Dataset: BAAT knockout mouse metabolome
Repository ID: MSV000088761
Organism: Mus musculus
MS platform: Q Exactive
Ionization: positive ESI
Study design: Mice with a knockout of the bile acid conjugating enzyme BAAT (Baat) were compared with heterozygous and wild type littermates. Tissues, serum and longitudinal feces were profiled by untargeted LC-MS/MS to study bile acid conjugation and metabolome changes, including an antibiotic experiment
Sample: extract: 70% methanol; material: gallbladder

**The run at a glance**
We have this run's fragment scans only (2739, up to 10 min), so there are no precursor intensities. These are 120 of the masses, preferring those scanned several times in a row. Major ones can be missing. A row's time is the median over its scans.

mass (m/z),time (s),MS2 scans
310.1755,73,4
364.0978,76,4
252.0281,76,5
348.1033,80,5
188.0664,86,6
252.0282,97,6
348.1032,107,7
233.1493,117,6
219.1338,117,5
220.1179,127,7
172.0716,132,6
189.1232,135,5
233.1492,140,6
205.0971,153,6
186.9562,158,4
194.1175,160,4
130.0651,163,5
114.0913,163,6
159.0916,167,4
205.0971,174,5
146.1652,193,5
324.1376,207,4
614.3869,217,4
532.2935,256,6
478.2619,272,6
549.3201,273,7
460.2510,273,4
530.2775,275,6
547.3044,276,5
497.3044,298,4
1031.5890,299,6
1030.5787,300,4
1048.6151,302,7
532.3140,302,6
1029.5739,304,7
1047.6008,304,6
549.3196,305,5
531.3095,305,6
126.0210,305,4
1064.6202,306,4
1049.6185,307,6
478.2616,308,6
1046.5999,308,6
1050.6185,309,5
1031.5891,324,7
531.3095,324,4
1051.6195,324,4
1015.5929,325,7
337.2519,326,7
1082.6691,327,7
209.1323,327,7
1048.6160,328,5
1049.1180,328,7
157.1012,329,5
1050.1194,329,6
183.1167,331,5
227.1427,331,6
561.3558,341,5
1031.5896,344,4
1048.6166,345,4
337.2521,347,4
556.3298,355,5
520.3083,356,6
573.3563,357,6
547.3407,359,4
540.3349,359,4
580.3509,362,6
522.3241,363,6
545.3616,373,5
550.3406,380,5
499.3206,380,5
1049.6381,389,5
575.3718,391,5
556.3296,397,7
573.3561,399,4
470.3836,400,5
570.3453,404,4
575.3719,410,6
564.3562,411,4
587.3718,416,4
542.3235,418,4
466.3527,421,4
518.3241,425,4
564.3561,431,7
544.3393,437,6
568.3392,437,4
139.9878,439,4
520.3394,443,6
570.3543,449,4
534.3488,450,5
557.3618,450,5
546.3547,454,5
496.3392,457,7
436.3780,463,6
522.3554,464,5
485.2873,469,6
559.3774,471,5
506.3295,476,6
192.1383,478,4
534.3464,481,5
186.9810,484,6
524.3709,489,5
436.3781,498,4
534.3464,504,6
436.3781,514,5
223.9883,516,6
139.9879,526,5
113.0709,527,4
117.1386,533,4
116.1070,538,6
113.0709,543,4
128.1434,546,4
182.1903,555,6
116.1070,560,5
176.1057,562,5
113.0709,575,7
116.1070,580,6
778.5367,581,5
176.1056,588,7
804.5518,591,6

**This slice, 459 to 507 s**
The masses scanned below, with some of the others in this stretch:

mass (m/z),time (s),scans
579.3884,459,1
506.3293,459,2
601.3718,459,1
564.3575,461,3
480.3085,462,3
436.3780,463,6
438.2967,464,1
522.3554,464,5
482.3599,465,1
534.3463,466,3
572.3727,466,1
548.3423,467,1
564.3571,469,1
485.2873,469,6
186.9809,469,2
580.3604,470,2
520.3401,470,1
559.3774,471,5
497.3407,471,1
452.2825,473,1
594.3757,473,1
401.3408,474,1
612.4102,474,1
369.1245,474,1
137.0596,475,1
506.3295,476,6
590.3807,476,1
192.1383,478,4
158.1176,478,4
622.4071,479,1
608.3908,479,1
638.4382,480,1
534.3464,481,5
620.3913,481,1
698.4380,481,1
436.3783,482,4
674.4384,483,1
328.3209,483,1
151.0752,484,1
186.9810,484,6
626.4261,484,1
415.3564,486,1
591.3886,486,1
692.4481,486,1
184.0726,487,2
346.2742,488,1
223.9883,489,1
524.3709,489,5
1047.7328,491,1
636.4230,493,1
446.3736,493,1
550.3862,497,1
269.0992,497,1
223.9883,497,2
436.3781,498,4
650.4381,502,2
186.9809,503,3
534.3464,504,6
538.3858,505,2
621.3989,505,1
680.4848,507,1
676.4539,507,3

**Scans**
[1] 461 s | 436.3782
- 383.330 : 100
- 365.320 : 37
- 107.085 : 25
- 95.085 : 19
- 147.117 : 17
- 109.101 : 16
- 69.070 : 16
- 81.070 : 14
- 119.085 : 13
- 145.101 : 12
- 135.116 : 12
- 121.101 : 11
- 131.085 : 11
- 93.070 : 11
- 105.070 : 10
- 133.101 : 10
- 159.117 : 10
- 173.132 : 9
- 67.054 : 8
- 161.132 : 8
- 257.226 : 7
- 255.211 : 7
Ion formula C27H50NO3+; adduct and structure open.
Peaks:
  67.054 C5H7+
  69.070 C5H9+
  81.070 C6H9+
  93.070 C7H9+
  95.085 C7H11+
  105.070 C8H9+
  107.085 C8H11+
  109.101 C8H13+
  119.085 C9H11+
  121.101 C9H13+
  131.085 C10H11+
  133.101 C10H13+
  135.116 C10H15+
  145.101 C11H13+
  147.117 C11H15+
  159.117 C12H15+
  161.132 C12H17+
  173.132 C13H17+
  365.320 C27H41+
  383.330 C27H43O+ (2 H2O + NH3 lost)

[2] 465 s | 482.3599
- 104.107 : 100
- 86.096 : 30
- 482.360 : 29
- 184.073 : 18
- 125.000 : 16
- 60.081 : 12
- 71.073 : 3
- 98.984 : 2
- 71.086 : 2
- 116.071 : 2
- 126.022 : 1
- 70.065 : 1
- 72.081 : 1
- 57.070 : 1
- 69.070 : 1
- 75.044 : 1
[M+H]+ of LPC O-16:0, C24H52NO6P; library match, given at the level the spectrum supports.
Peaks:
  57.070 C4H9+
  60.081 C3H10N+
  71.086 C5H11+
  75.044 C3H7O2+
  86.096 C5H12N+
  104.107 C5H14NO+
  125.000 C2H6O4P+
  184.073 C5H15NO4P+
  482.360 C24H53NO6P+ precursor

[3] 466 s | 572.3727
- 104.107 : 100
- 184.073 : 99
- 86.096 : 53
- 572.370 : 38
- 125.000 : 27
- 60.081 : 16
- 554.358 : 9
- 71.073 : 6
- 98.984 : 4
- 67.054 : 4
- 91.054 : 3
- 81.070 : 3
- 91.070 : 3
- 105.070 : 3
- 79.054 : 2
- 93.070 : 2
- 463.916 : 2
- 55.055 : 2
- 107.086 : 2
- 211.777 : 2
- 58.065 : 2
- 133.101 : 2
[M+H]+ of LPC 22:4, C30H54NO7P (rule-based lipid annotation). Double-bond position and branching are not determined.
Peaks:
  60.081 C3H10N+
  86.096 C5H12N+
  104.107 C5H14NO+
  125.000 C2H6O4P+
  184.073 C5H15NO4P+
  554.358 C30H53NO6P+ (H2O lost)
  572.370 C30H55NO7P+ precursor

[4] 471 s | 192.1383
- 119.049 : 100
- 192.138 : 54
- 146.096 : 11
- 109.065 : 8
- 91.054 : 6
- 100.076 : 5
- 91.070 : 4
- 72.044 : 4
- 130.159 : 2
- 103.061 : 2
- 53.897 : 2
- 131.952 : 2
C12H17NO, seen as [M+H]+; assigned to DEET, CCN(CC)C(=O)c1cccc(C)c1.
Chance of each structure for C12H17NO [M+H]+:
  DEET, CCN(CC)C(=O)c1cccc(C)c1: 95%
  none of these: 5%
Peaks:
  72.044 C3H6NO+
  91.054 C7H7+ (piece *c1cccc(C)c1)
  100.076 C5H10NO+ (piece *C(=O)N(CC)CC)
  109.065 C7H9O+ (C5H9N lost)
  119.049 C8H7O+ (piece *C(=O)c1cccc(C)c1)
  146.096 C10H12N+ (C2H6O lost)
  192.138 C12H18NO+ precursor

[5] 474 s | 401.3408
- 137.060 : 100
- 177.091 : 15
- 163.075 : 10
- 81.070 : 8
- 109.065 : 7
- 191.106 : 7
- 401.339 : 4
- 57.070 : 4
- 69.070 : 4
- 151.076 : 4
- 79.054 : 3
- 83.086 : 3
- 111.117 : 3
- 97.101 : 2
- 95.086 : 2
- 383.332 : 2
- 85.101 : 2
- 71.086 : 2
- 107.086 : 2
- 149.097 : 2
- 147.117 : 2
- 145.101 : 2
Ion formula C27H45O2+; adduct and structure open.
Peaks:
  81.070 C6H9+
  109.065 C7H9O+
  137.060 C8H9O2+
  163.075 C10H11O2+
  177.091 C11H13O2+
  191.106 C12H15O2+
  401.339 C27H45O2+ precursor

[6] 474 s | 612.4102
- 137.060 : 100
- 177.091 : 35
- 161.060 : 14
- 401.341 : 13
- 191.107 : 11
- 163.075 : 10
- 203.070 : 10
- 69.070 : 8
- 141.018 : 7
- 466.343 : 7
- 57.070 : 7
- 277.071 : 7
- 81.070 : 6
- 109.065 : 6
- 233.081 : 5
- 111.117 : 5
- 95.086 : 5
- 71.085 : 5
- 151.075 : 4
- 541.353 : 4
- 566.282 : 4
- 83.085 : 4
Ion C33H58NO9+, likely [M+NH4]+ of C33H54O9; structure open. Class: Prenol lipids.
Peaks:
  57.070 C4H9+
  69.070 C5H9+
  71.085 C5H11+
  81.070 C6H9+
  95.086 C7H11+
  109.065 C7H9O+
  111.117 C8H15+
  137.060 C8H9O2+
  141.018 C6H5O4+
  151.075 C9H11O2+
  161.060 C10H9O2+
  163.075 C10H11O2+
  177.091 C11H13O2+
  191.107 C12H15O2+
  203.070 C12H11O3+
  233.081 C13H13O4+
  277.071 C14H13O6+
  401.341 C27H45O2+
  541.353 C33H49O6+

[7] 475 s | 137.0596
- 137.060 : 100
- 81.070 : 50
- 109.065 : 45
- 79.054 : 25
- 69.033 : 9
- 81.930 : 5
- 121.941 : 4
Ion formula C8H9O2+; adduct and structure open.
Peaks:
  69.033 C4H5O+ (C4H4O lost)
  79.054 C6H7+ (C2H2O2 lost)
  81.070 C6H9+ (C2O2 lost)
  109.065 C7H9O+ (CO lost)
  137.060 C8H9O2+ precursor

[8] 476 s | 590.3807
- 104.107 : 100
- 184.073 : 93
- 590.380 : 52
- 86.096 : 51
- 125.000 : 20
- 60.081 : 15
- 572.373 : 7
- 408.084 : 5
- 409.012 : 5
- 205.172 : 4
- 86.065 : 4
Ion C30H57NO8P+, likely [M+H]+ of C30H56NO8P; structure open.
Chance of each structure for C30H56NO8P [M+H]+:
  CCCCCc1oc(CCCCCCCCCCC(=O)OCC(O)COP(=O)([O-])OCC[N+](C)(C)C)c(C)c1C (in silico): 14%
  CCCCCc1oc(CCCCCCCCCCC(=O)OC(CO)COP(=O)([O-])OCC[N+](C)(C)C)c(C)c1C (in silico): 6%
  none of these: 80%
Peaks:
  60.081 C3H10N+
  86.096 C5H12N+
  104.107 C5H14NO+
  125.000 C2H6O4P+
  184.073 C5H15NO4P+
  572.373 C30H55NO7P+ (H2O lost)
  590.380 C30H57NO8P+ precursor

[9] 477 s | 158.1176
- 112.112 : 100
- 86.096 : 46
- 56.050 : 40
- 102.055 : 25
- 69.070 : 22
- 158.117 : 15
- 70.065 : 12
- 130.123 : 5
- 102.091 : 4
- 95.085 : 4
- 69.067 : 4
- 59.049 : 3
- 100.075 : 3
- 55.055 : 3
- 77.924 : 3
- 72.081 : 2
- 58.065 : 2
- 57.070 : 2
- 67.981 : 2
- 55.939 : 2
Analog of 2-methyl-2-(piperidin-1-yl)propanoic acid (CC(C)(C(=O)O)N1CCCCC1); mass difference -14.0157, -CH2. Formula C8H15NO2, [M+H]+. The link is tentative.
Peaks:
  55.055 C4H7+
  56.050 C3H6N+
  58.065 C3H8N+
  59.049 C3H7O+ (C5H9NO lost)
  69.070 C5H9+ (C3H7NO2 lost)
  70.065 C4H8N+ (C4H8O2 lost)
  72.081 C4H10N+ (C4H6O2 lost)
  86.096 C5H12N+ (C3H4O2 lost)
  112.112 C7H14N+ (CH2O2 lost)
  158.117 C8H16NO2+ precursor

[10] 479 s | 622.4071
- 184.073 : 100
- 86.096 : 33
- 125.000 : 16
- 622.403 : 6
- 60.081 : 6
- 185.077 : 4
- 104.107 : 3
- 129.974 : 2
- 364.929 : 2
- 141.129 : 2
Ion C31H61NO9P+, likely [M]+ of C31H61NO9P; structure open.
Peaks:
  60.081 C3H10N+
  86.096 C5H12N+
  125.000 C2H6O4P+
  184.073 C5H15NO4P+
  622.403 C31H61NO9P+ precursor

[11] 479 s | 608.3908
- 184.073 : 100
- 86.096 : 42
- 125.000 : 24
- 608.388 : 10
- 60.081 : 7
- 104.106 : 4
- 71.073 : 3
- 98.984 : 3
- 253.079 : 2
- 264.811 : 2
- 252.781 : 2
A weak lead: PC 22:1;O, C30H58NO9P, [M+H]+.
Peaks:
  60.081 C3H10N+
  86.096 C5H12N+
  125.000 C2H6O4P+
  184.073 C5H15NO4P+
  608.388 C30H59NO9P+ precursor

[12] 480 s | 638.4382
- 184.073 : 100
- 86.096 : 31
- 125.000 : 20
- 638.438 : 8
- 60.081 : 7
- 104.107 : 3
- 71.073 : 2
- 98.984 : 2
Ion formula C32H65NO9P+; adduct and structure open.
Peaks:
  60.081 C3H10N+
  86.096 C5H12N+
  125.000 C2H6O4P+
  184.073 C5H15NO4P+
  638.438 C32H65NO9P+ precursor

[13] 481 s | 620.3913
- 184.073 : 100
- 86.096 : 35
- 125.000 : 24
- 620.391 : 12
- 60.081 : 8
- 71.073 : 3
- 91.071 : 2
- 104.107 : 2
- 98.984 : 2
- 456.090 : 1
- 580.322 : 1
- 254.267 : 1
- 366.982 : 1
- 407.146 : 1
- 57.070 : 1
Ion formula C31H59NO9P+; adduct and structure open.
Peaks:
  60.081 C3H10N+
  86.096 C5H12N+
  125.000 C2H6O4P+
  184.073 C5H15NO4P+
  620.391 C31H59NO9P+ precursor

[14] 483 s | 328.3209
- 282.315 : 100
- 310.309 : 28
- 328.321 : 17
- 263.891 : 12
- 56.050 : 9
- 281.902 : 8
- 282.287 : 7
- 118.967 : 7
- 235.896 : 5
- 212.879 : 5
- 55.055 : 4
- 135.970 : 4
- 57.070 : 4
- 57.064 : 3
Ion C20H42NO2+, likely [M+H]+ of C20H41NO2; structure open.
Peaks:
  55.055 C4H7+
  56.050 C3H6N+
  282.315 C19H40N+ (CH2O2 lost)
  310.309 C20H40NO+ (H2O lost)
  328.321 C20H42NO2+ precursor

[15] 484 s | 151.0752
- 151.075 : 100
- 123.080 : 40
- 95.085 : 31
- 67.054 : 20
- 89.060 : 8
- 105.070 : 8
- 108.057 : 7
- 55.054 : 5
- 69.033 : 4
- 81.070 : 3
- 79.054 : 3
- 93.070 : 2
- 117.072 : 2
Ion formula C9H11O2+; adduct and structure open.
Peaks:
  55.054 C4H7+ (C5H4O2 lost)
  67.054 C5H7+ (C4H4O2 lost)
  69.033 C4H5O+ (C5H6O lost)
  79.054 C6H7+ (C3H4O2 lost)
  81.070 C6H9+ (C3H2O2 lost)
  93.070 C7H9+ (C2H2O2 lost)
  95.085 C7H11+ (C2O2 lost)
  105.070 C8H9+ (CH2O2 lost)
  108.057 C7H8O+•
  123.080 C8H11O+ (CO lost)
  151.075 C9H11O2+ precursor

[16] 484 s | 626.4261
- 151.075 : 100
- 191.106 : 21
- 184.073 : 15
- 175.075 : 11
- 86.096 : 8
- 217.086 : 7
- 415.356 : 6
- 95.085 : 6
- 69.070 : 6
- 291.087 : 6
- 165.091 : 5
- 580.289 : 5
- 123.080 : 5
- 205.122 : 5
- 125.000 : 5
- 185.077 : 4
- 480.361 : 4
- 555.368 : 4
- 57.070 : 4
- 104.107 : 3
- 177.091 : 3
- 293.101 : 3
Ion C34H60NO9+, likely [M+NH4]+ of C34H56O9; structure open. Class: Prenol lipids.
Peaks:
  69.070 C5H9+
  95.085 C7H11+
  123.080 C8H11O+
  151.075 C9H11O2+
  165.091 C10H13O2+
  175.075 C11H11O2+
  191.106 C12H15O2+
  205.122 C13H17O2+
  217.086 C13H13O3+
  291.087 C15H15O6+
  415.356 C28H47O2+

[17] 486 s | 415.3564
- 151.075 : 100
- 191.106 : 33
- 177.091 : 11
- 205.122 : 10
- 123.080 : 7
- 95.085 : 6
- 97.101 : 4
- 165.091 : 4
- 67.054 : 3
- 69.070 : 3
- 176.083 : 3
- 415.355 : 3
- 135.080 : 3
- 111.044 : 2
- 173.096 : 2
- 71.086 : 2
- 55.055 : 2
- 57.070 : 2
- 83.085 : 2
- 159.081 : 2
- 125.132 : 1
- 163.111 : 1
Ion formula probably C28H47O2+.
Peaks:
  95.085 C7H11+
  123.080 C8H11O+
  151.075 C9H11O2+
  177.091 C11H13O2+
  191.106 C12H15O2+
  205.122 C13H17O2+
  415.355 C28H47O2+ precursor

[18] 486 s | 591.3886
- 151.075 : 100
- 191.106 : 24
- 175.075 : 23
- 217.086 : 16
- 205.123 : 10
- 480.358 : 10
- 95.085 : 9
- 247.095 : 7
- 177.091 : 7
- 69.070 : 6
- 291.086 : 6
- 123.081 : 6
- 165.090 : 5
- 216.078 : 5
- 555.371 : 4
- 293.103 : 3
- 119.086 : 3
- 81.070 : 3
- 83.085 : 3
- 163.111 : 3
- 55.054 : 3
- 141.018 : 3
Appears at about the same time as scan 16, and the two masses fit one molecule, C34H56O9, as [M+NH4]+ there and [M+H-H2O]+ here. The ion is then C34H55O8+.
Peaks:
  69.070 C5H9+
  95.085 C7H11+
  123.081 C8H11O+
  151.075 C9H11O2+
  165.090 C10H13O2+
  175.075 C11H11O2+
  177.091 C11H13O2+
  191.106 C12H15O2+
  205.123 C13H17O2+
  217.086 C13H13O3+
  247.095 C14H15O4+
  291.086 C15H15O6+

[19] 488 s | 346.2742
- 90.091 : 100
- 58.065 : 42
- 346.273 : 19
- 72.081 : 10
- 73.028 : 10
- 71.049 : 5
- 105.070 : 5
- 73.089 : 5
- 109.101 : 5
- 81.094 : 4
Level 4: C22H35NO2 | [M+H]+.
Peaks:
  58.065 C3H8N+
  71.049 C4H7O+
  72.081 C4H10N+
  73.028 C3H5O2+
  90.091 C4H12NO+
  105.070 C8H9+
  109.101 C8H13+
  346.273 C22H36NO2+ precursor

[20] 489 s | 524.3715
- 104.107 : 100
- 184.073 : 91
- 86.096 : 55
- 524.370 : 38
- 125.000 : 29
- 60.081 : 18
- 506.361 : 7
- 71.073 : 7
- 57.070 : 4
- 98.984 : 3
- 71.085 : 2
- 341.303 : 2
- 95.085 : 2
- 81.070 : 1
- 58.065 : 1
[M+H]+ of LPC 18:0, C26H54NO7P (rule-based lipid annotation).
Peaks:
  60.081 C3H10N+
  86.096 C5H12N+
  104.107 C5H14NO+
  125.000 C2H6O4P+
  184.073 C5H15NO4P+
  506.361 C26H53NO6P+ (H2O lost)
  524.370 C26H55NO7P+ precursor

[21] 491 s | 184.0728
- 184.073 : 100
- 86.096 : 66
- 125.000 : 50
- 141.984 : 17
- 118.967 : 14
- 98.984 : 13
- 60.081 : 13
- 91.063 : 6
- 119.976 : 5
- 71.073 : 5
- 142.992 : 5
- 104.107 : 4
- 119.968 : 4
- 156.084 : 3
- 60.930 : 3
Ion formula C5H15NO4P+; adduct and structure open.
Peaks:
  60.081 C3H10N+
  86.096 C5H12N+ (H3PO4 lost)
  98.984 H4O4P+ (C5H11N lost)
  104.107 C5H14NO+ (HPO3 lost)
  125.000 C2H6O4P+ (C3H9N lost)
  184.073 C5H15NO4P+ precursor

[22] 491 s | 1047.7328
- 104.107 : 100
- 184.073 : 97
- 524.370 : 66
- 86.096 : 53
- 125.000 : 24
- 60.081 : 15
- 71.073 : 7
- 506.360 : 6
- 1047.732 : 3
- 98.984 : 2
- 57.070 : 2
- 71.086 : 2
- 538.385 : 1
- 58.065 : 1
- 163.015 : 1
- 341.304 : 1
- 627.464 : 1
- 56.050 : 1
Appears at about the same time as scan 20, and the two masses fit one molecule, C26H54NO7P, as [M+H]+ there and [2M+H]+ here. That would make the ion C52H109N2O14P2+.
Peaks:
  60.081 C3H10N+
  86.096 C5H12N+
  104.107 C5H14NO+
  125.000 C2H6O4P+
  184.073 C5H15NO4P+
  506.360 C26H53NO6P+
  1047.732 C52H109N2O14P2+ precursor

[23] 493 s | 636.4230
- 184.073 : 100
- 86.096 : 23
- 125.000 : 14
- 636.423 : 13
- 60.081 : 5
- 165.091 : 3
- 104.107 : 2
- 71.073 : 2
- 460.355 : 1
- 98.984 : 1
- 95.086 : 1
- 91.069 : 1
Ion formula C32H63NO9P+; adduct and structure open.
Peaks:
  60.081 C3H10N+
  86.096 C5H12N+
  125.000 C2H6O4P+
  184.073 C5H15NO4P+
  636.423 C32H63NO9P+ precursor

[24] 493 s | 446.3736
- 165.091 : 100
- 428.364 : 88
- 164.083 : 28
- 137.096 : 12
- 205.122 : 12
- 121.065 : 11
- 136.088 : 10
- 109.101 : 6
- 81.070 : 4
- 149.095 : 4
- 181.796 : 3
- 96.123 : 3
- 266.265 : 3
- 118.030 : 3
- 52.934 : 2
Formula C27H47N3O2 ([M+H]+), rings plus double bonds: 6. No structure assigned.
Peaks:
  81.070 C6H9+
  109.101 C8H13+
  121.065 C8H9O+
  136.088 C9H12O+•
  137.096 C9H13O+
  164.083 C10H12O2+•
  165.091 C10H13O2+
  205.122 C13H17O2+
  428.364 C27H46N3O+ (H2O lost)

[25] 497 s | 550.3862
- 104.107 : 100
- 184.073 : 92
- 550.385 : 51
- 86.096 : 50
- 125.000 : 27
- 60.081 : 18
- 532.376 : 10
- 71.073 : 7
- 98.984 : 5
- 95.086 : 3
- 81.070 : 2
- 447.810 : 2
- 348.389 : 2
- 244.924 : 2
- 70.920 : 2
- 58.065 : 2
lysophosphatidylcholine; LPC 20:1; C28H56NO7P; [M+H]+. The chain is known only by its carbons and double bonds.
Peaks:
  60.081 C3H10N+
  86.096 C5H12N+
  98.984 H4O4P+
  104.107 C5H14NO+
  125.000 C2H6O4P+
  184.073 C5H15NO4P+
  532.376 C28H55NO6P+ (H2O lost)
  550.385 C28H57NO7P+ precursor

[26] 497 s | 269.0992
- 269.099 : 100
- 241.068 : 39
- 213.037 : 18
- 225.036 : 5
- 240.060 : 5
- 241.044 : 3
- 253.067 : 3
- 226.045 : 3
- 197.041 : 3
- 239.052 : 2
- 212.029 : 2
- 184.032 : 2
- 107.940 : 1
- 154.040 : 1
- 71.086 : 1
C17H16OS, seen as [M+H]+; assigned to 2,4-Diethyl-thioxanthen-9-one, CCc1cc(CC)c2sc3ccccc3c(=O)c2c1.
Chance of each structure for C17H16OS [M+H]+:
  2,4-Diethyl-thioxanthen-9-one, CCc1cc(CC)c2sc3ccccc3c(=O)c2c1: 95%
  none of these: 5%
Peaks:
  197.041 C13H9S+ (C4H8O lost)
  213.037 C13H9OS+ (C4H8 lost)
  225.036 C14H9OS+ (C3H8 lost)
  239.052 C15H11OS+ (C2H6 lost)
  240.060 C15H12OS+•
  241.068 C15H13OS+ (C2H4 lost)
  269.099 C17H17OS+ precursor

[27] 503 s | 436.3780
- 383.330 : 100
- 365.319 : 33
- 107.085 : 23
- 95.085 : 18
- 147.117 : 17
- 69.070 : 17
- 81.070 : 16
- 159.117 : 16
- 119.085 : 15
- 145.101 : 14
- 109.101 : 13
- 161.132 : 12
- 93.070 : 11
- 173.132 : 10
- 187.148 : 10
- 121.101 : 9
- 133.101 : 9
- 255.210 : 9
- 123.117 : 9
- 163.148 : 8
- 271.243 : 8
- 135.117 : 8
Ion formula C27H50NO3+; adduct and structure open. Class: Steroids and steroid derivatives.
Peaks:
  69.070 C5H9+
  81.070 C6H9+
  93.070 C7H9+
  95.085 C7H11+
  107.085 C8H11+
  109.101 C8H13+
  119.085 C9H11+
  121.101 C9H13+
  123.117 C9H15+
  133.101 C10H13+
  135.117 C10H15+
  145.101 C11H13+
  147.117 C11H15+
  159.117 C12H15+
  161.132 C12H17+
  163.148 C12H19+
  173.132 C13H17+
  187.148 C14H19+
  365.319 C27H41+
  383.330 C27H43O+ (2 H2O + NH3 lost)

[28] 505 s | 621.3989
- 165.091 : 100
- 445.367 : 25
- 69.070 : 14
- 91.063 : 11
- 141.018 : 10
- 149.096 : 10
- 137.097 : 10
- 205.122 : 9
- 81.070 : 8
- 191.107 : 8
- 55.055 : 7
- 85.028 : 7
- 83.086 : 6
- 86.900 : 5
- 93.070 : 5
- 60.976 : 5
Ion formula C35H57O9+; adduct and structure open.
Peaks:
  55.055 C4H7+
  69.070 C5H9+
  81.070 C6H9+
  83.086 C6H11+
  85.028 C4H5O2+
  93.070 C7H9+
  137.097 C9H13O+
  141.018 C6H5O4+
  149.096 C10H13O+
  165.091 C10H13O2+
  191.107 C12H15O2+
  205.122 C13H17O2+
  445.367 C29H49O3+

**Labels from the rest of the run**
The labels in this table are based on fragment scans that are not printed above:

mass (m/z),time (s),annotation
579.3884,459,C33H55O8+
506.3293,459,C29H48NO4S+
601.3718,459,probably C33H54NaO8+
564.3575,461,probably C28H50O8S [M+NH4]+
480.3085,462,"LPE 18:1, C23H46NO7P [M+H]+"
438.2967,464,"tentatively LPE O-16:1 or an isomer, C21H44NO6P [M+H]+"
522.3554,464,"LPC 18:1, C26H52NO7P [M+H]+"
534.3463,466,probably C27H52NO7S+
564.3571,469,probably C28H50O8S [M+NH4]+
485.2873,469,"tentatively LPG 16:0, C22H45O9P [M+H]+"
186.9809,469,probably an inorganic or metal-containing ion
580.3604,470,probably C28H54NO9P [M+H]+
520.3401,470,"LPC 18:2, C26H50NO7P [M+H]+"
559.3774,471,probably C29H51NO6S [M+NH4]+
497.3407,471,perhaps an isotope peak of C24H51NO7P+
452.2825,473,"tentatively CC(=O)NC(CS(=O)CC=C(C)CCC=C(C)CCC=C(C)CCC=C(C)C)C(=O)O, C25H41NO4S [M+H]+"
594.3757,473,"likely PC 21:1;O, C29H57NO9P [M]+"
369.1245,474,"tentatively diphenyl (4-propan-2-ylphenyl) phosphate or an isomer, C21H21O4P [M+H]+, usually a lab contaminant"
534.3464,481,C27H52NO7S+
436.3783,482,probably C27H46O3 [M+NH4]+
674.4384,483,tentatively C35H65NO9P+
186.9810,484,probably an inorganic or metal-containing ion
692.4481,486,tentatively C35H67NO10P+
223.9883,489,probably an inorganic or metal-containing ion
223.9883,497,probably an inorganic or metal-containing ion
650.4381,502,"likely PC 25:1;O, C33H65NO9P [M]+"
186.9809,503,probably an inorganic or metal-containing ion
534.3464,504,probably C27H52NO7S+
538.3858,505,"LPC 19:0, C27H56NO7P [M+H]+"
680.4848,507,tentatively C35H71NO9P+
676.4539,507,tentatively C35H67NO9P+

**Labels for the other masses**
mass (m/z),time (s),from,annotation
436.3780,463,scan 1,C27H50NO3+
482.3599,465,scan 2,"putatively LPC O-16:0, C24H52NO6P [M+H]+"
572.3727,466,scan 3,"LPC 22:4, C30H54NO7P [M+H]+"
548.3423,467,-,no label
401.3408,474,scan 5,C27H45O2+
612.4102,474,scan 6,probably C33H54O9 [M+NH4]+
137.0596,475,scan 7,C8H9O2+
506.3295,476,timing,probably [M+H-2H2O]+ of the molecule that gives 559.3774 (C29H51NO6S)
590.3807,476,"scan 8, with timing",probably [M+H-H2O]+ of the molecule that gives 608.3908 (tentatively PC 22:1;O)
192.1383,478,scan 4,"DEET, C12H17NO [M+H]+"
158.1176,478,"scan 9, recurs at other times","probably C8H15NO2 [M+H]+ (perhaps background, or a peak's tail)"
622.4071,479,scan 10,probably C31H61NO9P [M]+
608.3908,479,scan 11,"tentatively PC 22:1;O, C30H58NO9P [M+H]+"
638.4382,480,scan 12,C32H65NO9P+
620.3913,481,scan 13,C31H59NO9P+
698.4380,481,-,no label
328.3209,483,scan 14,probably C20H41NO2 [M+H]+
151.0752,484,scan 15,C9H11O2+
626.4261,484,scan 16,probably C34H56O9 [M+NH4]+
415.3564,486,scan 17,tentatively C28H47O2+
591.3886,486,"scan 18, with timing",probably [M+H-H2O]+ of the molecule that gives 626.4261 (C34H56O9)
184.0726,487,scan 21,C5H15NO4P+
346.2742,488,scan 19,probably C22H35NO2 [M+H]+
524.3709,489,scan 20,"LPC 18:0, C26H54NO7P [M+H]+"
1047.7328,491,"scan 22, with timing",probably [2M+H]+ of the molecule that gives 524.3709 (LPC 18:0)
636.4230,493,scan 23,C32H63NO9P+
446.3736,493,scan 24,probably C27H47N3O2 [M+H]+
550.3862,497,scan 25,"LPC 20:1, C28H56NO7P [M+H]+"
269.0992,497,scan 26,"2,4-Diethyl-thioxanthen-9-one, C17H16OS [M+H]+, usually a lab contaminant"
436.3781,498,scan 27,C27H50NO3+
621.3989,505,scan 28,C35H57O9+

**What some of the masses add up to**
- At 471 s, 2 masses probably come from one molecule, C29H51NO6S: 559.3774 [M+NH4]+ and 506.3295 [M+H-2H2O]+.
- At 479 s, 2 masses probably come from one molecule, tentatively PC 22:1;O (C30H58NO9P): 608.3908 [M+H]+ and 590.3807 [M+H-H2O]+.
- At 484 s, 2 masses probably come from one molecule, C34H56O9: 626.4261 [M+NH4]+ and 591.3886 [M+H-H2O]+.
- At 489 s, 2 masses probably come from one molecule, LPC 18:0 (C26H54NO7P): 524.3709 [M+H]+ and 1047.7328 [2M+H]+.